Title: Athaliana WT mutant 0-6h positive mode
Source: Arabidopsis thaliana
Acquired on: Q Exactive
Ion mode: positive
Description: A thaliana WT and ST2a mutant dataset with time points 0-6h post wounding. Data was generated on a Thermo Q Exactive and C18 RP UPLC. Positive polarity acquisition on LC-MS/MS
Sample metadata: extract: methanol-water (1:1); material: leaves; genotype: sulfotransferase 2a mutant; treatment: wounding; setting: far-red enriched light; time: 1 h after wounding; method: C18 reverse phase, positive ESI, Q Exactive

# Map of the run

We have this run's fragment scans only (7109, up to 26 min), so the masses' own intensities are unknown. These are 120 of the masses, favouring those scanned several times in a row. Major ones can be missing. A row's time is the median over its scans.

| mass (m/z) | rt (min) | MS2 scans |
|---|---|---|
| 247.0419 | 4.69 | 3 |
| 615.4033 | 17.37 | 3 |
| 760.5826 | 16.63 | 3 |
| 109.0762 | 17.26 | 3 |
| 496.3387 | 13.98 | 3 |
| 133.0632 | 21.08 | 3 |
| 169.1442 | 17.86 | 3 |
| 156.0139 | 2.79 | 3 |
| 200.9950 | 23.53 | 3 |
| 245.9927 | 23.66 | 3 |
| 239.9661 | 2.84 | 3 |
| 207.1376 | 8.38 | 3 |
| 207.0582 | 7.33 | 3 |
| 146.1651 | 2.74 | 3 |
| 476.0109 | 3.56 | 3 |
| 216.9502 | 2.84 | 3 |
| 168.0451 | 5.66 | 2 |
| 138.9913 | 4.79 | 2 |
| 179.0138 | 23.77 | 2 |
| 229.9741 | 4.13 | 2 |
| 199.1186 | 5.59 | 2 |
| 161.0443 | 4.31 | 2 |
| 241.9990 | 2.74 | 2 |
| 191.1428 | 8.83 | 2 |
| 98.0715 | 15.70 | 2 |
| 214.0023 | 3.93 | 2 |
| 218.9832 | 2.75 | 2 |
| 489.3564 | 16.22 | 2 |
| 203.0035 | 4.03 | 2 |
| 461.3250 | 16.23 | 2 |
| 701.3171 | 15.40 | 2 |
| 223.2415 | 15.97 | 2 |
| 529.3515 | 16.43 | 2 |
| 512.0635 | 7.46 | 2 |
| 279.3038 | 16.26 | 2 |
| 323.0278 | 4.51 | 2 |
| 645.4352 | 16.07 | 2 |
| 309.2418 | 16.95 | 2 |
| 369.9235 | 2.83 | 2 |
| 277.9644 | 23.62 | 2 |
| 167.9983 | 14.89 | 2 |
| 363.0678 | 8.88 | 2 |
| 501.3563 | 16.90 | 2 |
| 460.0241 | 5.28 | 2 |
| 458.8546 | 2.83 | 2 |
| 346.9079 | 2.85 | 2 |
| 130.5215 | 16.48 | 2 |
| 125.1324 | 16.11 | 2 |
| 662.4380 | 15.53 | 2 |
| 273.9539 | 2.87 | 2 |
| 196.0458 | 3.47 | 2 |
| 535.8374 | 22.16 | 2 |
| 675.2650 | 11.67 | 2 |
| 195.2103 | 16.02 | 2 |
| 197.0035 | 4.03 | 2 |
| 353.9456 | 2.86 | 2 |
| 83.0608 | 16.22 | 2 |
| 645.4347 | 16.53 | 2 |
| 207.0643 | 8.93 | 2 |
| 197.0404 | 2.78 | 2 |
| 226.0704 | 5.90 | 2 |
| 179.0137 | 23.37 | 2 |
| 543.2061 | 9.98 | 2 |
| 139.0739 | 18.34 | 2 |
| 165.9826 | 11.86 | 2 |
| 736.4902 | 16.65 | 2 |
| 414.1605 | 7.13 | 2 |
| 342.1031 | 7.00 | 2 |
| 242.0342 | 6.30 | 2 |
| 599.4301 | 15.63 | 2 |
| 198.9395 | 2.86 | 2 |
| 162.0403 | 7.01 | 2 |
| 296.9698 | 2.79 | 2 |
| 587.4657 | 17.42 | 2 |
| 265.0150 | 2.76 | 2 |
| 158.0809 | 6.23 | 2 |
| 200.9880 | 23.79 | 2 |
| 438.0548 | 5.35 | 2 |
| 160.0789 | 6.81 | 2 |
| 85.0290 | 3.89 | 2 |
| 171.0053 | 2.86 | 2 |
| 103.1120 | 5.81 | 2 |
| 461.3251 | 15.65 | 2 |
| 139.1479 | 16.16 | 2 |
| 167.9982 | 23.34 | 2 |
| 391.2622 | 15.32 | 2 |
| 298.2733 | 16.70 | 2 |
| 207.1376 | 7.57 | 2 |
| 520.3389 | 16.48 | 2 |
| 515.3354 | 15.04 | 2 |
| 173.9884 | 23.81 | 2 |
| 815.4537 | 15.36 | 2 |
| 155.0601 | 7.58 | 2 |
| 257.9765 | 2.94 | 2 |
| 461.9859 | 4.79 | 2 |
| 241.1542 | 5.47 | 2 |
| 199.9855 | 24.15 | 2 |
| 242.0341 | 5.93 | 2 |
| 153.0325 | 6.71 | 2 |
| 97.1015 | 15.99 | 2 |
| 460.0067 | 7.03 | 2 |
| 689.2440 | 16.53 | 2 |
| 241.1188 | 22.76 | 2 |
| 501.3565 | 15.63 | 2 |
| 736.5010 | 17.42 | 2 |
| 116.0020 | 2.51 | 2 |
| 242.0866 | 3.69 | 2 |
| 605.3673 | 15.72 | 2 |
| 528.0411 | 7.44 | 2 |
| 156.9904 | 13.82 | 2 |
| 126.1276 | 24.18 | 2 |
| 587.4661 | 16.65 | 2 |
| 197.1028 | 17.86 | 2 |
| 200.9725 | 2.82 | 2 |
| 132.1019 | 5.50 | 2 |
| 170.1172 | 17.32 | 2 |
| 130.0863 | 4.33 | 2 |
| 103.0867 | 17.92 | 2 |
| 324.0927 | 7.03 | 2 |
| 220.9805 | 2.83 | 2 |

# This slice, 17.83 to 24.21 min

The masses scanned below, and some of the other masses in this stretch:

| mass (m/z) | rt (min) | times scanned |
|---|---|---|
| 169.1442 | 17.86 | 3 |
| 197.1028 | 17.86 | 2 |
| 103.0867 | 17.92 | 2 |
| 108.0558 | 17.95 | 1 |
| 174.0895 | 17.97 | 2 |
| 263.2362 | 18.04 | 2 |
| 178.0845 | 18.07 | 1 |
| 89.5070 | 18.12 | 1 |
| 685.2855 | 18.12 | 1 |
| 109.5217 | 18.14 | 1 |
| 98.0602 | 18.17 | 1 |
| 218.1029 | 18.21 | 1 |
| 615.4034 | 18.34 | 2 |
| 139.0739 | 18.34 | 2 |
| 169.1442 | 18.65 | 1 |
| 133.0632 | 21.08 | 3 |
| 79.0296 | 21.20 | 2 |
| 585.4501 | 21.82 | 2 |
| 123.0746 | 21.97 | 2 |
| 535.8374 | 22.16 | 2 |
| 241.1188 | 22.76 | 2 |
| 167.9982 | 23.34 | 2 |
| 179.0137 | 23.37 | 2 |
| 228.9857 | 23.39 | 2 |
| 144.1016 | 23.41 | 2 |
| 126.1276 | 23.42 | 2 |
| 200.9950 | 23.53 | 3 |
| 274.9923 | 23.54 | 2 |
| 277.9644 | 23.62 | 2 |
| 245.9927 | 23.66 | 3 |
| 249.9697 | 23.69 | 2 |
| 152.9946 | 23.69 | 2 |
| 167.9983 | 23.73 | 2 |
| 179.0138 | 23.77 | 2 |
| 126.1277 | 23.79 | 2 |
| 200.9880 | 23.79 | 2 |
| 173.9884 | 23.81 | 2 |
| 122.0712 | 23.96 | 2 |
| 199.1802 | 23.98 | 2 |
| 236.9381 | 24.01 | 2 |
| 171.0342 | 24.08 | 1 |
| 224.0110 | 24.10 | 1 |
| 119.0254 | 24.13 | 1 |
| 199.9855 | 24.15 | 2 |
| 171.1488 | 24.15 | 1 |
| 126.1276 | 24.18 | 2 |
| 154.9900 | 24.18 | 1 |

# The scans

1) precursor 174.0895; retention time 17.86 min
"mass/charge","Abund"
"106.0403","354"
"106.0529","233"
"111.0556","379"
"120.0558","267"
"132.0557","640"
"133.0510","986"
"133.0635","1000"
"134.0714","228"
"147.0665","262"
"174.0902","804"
By mass alone: 134.0714 C7H8N3+, 132.0557 C7H6N3+, 120.0558 C6H6N3+, 111.0556 C5H7N2O+, 106.0403 C5H4N3+.

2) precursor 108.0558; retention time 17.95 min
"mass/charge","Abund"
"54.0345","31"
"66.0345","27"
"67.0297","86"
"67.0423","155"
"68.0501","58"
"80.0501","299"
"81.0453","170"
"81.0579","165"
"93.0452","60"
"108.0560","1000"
Likely formula C5H5N3 ([M+H]+, ion C5H6N3+).

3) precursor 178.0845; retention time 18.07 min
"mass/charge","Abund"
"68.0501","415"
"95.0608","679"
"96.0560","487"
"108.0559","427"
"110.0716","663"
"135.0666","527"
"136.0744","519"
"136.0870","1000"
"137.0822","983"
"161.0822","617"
Mass differences fit C2H2O to 136.0744. By mass alone: 136.0870 C7H10N3+, 110.0716 C5H8N3+, 108.0559 C5H6N3+, 68.0501 C4H6N+.

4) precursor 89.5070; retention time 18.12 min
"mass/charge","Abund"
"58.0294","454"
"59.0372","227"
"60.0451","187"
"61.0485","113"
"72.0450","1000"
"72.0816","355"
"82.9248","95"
Unknown.

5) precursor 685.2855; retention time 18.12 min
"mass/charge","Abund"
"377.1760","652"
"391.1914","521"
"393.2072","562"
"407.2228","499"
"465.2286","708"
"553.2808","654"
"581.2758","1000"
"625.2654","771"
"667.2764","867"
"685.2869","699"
Tentative composition C37H41N4O9+. Estimated probability 0.54.
Assigned peaks:
685.2869: C37H41N4O9+ precursor
667.2764: C37H39N4O8+ (loss of H2O)
625.2654: C35H37N4O7+ (loss of C2H4O2)

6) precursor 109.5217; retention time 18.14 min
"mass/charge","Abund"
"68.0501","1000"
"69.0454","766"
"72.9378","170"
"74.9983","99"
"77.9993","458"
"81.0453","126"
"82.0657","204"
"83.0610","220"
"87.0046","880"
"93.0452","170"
No confident match or formula.

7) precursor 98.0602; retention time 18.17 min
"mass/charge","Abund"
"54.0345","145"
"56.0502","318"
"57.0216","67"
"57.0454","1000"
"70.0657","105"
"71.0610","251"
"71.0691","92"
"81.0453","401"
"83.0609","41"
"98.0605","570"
Tentative composition C5H8NO+. This spectrum alone may not be enough to confirm it.

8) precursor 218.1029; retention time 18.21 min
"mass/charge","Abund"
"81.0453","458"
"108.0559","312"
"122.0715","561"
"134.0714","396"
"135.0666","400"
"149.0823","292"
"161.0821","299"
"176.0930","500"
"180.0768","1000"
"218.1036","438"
Tentative composition C10H12N5O+. Another ion of the same compound would help confirm this. Estimated probability 0.86.
Assigned peaks:
218.1036: C10H12N5O+ precursor
176.0930: C8H10N5+ (loss of C2H2O)
161.0821: C8H9N4+ (loss of C2H3NO)
149.0823: C7H9N4+ (loss of C3H3NO)
135.0666: C6H7N4+ (loss of C4H5NO)
134.0714: C7H8N3+ (loss of C3H4N2O)
122.0715: C6H8N3+ (loss of C4H4N2O)
108.0559: C5H6N3+
81.0453: C4H5N2+

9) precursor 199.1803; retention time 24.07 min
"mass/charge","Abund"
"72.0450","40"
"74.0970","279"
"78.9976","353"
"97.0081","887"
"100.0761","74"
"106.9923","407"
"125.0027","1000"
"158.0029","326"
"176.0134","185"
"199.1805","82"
Tentative composition C11H23N2O+. Some main peaks are unassigned, so the spectrum may be mixed.

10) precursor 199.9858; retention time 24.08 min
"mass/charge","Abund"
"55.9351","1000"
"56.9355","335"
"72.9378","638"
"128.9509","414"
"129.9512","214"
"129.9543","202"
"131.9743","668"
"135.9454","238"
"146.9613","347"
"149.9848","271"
Reads as inorganic or metal-containing ion. Estimated probability 0.80.

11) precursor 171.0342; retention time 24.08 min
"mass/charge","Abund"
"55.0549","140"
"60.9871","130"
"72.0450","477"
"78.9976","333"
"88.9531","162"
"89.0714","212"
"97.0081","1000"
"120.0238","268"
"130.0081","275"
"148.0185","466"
By mass alone: 55.0549 C4H7+.

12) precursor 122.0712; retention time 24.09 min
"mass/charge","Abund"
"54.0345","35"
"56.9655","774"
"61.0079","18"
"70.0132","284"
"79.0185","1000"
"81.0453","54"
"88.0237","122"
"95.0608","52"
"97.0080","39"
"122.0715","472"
Tentative composition C6H8N3+. Possibly formed in the source. Some main peaks are unassigned, so the spectrum may be mixed.

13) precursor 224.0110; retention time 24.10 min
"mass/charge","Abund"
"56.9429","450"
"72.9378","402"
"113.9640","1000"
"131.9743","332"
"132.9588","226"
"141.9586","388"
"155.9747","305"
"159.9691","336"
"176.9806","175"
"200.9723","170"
Reads as inorganic or metal-containing ion. Estimated probability 0.80.

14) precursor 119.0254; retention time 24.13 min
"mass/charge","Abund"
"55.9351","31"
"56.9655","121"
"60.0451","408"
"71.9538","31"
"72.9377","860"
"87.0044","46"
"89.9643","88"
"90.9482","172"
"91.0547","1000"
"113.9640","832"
No confident match or formula.

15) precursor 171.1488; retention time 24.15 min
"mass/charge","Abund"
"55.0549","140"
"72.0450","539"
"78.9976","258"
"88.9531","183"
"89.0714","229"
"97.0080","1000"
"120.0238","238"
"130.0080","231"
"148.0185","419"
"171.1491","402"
Likely formula C9H18N2O ([M+H]+, ion C9H19N2O+). Some main peaks are unassigned, so the spectrum may be mixed.

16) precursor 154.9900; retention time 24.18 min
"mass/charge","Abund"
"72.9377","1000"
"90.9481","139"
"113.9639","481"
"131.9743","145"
Reads as inorganic or metal-containing ion. Estimated probability 0.80.

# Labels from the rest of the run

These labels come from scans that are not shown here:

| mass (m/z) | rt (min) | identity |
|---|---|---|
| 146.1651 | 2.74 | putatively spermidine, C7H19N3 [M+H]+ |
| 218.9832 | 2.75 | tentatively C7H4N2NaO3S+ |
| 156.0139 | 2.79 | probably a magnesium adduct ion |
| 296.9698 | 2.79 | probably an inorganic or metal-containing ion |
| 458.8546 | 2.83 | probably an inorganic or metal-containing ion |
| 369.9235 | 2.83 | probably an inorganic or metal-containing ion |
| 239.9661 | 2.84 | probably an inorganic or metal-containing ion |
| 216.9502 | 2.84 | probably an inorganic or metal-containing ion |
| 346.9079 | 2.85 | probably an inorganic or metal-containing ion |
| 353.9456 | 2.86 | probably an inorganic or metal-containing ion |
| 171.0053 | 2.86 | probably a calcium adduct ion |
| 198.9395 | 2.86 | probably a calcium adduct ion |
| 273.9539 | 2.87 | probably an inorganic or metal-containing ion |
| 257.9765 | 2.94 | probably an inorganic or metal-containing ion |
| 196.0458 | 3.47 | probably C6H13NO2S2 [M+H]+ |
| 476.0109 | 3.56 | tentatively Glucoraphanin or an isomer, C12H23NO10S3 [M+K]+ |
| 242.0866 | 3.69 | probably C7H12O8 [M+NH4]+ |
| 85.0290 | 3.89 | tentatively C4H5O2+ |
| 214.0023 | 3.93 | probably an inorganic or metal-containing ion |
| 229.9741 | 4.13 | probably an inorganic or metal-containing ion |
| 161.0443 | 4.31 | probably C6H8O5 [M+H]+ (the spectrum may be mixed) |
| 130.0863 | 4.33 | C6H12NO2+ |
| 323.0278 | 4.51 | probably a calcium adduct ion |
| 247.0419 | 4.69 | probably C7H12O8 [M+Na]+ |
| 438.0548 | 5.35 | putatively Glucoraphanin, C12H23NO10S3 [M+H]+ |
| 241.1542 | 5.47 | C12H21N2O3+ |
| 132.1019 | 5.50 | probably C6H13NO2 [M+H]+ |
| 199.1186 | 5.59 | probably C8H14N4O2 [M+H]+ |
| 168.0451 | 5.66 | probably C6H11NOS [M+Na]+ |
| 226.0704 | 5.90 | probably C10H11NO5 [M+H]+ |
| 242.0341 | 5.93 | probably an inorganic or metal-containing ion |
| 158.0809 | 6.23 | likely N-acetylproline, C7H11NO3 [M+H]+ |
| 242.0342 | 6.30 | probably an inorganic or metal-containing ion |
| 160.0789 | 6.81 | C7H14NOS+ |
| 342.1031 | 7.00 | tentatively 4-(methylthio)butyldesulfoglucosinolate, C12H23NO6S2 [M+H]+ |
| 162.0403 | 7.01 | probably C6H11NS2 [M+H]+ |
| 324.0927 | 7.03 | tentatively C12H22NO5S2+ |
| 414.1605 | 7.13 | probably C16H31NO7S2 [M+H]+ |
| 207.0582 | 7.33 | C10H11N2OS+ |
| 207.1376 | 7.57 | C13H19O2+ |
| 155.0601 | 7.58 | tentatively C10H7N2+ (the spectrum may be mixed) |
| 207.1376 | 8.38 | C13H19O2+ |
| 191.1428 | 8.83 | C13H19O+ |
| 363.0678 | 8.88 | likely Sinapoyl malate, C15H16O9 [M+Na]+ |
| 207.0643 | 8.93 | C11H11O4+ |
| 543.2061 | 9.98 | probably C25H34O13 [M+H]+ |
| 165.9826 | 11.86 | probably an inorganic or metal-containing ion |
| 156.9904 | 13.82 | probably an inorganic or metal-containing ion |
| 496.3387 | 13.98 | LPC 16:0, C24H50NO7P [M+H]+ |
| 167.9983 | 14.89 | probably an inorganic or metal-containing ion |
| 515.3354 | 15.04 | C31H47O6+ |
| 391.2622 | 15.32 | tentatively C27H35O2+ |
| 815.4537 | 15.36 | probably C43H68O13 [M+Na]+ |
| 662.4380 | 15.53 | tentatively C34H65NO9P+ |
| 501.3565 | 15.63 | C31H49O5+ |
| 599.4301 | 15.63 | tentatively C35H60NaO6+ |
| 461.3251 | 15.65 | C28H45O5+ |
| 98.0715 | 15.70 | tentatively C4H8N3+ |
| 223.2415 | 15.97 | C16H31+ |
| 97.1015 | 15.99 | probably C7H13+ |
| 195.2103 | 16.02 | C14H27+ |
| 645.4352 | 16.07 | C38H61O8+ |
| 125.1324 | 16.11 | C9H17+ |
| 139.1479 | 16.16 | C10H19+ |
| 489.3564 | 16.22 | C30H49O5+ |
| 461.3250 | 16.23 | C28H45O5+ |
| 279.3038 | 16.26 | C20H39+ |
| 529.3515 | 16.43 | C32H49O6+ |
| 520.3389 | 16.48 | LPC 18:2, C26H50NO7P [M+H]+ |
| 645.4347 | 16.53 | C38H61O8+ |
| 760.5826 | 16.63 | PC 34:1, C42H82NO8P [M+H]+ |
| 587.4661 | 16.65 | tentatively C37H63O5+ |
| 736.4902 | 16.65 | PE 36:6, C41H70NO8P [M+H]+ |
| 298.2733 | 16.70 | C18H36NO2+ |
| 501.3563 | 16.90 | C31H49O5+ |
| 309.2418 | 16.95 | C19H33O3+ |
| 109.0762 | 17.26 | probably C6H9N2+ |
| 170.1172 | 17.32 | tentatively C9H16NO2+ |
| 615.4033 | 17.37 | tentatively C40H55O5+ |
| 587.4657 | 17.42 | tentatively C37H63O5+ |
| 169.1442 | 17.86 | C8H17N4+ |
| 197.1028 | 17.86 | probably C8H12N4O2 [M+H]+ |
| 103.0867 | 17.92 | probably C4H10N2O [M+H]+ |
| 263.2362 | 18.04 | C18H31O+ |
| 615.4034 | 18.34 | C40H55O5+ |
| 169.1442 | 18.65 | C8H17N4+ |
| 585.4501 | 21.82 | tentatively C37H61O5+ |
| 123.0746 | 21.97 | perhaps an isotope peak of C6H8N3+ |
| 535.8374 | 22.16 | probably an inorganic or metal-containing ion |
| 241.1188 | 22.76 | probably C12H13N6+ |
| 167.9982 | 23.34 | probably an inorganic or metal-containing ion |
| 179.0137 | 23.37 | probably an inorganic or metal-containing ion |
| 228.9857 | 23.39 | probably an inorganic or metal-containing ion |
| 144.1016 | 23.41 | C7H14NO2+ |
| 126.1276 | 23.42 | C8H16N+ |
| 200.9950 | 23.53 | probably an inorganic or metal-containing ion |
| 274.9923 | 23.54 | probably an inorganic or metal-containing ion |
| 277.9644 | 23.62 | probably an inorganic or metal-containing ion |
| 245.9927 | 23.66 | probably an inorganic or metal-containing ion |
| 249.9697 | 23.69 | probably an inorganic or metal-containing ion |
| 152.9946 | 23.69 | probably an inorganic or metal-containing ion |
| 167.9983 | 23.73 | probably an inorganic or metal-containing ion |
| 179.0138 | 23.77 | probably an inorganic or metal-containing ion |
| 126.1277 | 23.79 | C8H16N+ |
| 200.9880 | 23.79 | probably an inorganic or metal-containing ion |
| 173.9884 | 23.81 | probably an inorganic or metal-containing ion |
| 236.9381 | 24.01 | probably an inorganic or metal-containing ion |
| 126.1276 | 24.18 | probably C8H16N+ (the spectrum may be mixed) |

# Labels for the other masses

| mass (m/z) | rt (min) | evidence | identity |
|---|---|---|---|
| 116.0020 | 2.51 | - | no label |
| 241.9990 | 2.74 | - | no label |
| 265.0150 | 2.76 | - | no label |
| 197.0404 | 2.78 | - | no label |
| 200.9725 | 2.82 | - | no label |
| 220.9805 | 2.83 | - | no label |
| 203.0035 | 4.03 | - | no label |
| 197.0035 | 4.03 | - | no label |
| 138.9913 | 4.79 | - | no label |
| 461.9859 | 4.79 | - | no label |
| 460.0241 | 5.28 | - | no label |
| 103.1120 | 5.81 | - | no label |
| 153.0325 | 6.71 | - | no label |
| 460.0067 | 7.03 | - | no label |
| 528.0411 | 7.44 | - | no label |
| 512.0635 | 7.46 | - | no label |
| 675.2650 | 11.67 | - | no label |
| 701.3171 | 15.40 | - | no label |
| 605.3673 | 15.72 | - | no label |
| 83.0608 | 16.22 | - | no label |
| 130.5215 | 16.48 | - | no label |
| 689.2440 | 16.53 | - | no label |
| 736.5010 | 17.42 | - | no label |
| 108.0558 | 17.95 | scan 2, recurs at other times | probably C5H5N3 [M+H]+ (perhaps background, or a peak's tail) |
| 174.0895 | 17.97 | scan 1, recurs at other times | no label (perhaps background, or a peak's tail) |
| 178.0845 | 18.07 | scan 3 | no label |
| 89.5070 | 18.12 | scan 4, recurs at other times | no label (perhaps background, or a peak's tail) |
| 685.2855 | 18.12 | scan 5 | tentatively C37H41N4O9+ |
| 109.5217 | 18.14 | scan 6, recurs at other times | no label (perhaps background, or a peak's tail) |
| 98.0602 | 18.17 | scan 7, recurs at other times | tentatively C5H8NO+ (perhaps background, or a peak's tail) |
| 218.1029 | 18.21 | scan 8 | tentatively C10H12N5O+ |
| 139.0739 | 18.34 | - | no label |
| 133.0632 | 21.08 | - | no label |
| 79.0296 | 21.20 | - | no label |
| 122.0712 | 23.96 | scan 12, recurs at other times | tentatively C6H8N3+ (the spectrum may be mixed) (perhaps background, or a peak's tail) |
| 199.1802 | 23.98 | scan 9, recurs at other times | tentatively C11H23N2O+ (the spectrum may be mixed) (perhaps background, or a peak's tail) |
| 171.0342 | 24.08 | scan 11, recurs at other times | no label (perhaps background, or a peak's tail) |
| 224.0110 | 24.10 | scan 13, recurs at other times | probably an inorganic or metal-containing ion (perhaps background, or a peak's tail) |
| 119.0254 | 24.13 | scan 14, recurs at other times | no label (perhaps background, or a peak's tail) |
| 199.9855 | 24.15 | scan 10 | probably an inorganic or metal-containing ion |
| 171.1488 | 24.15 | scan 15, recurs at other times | probably C9H18N2O [M+H]+ (the spectrum may be mixed) (perhaps background, or a peak's tail) |
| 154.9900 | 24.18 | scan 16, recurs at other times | probably an inorganic or metal-containing ion (perhaps background, or a peak's tail) |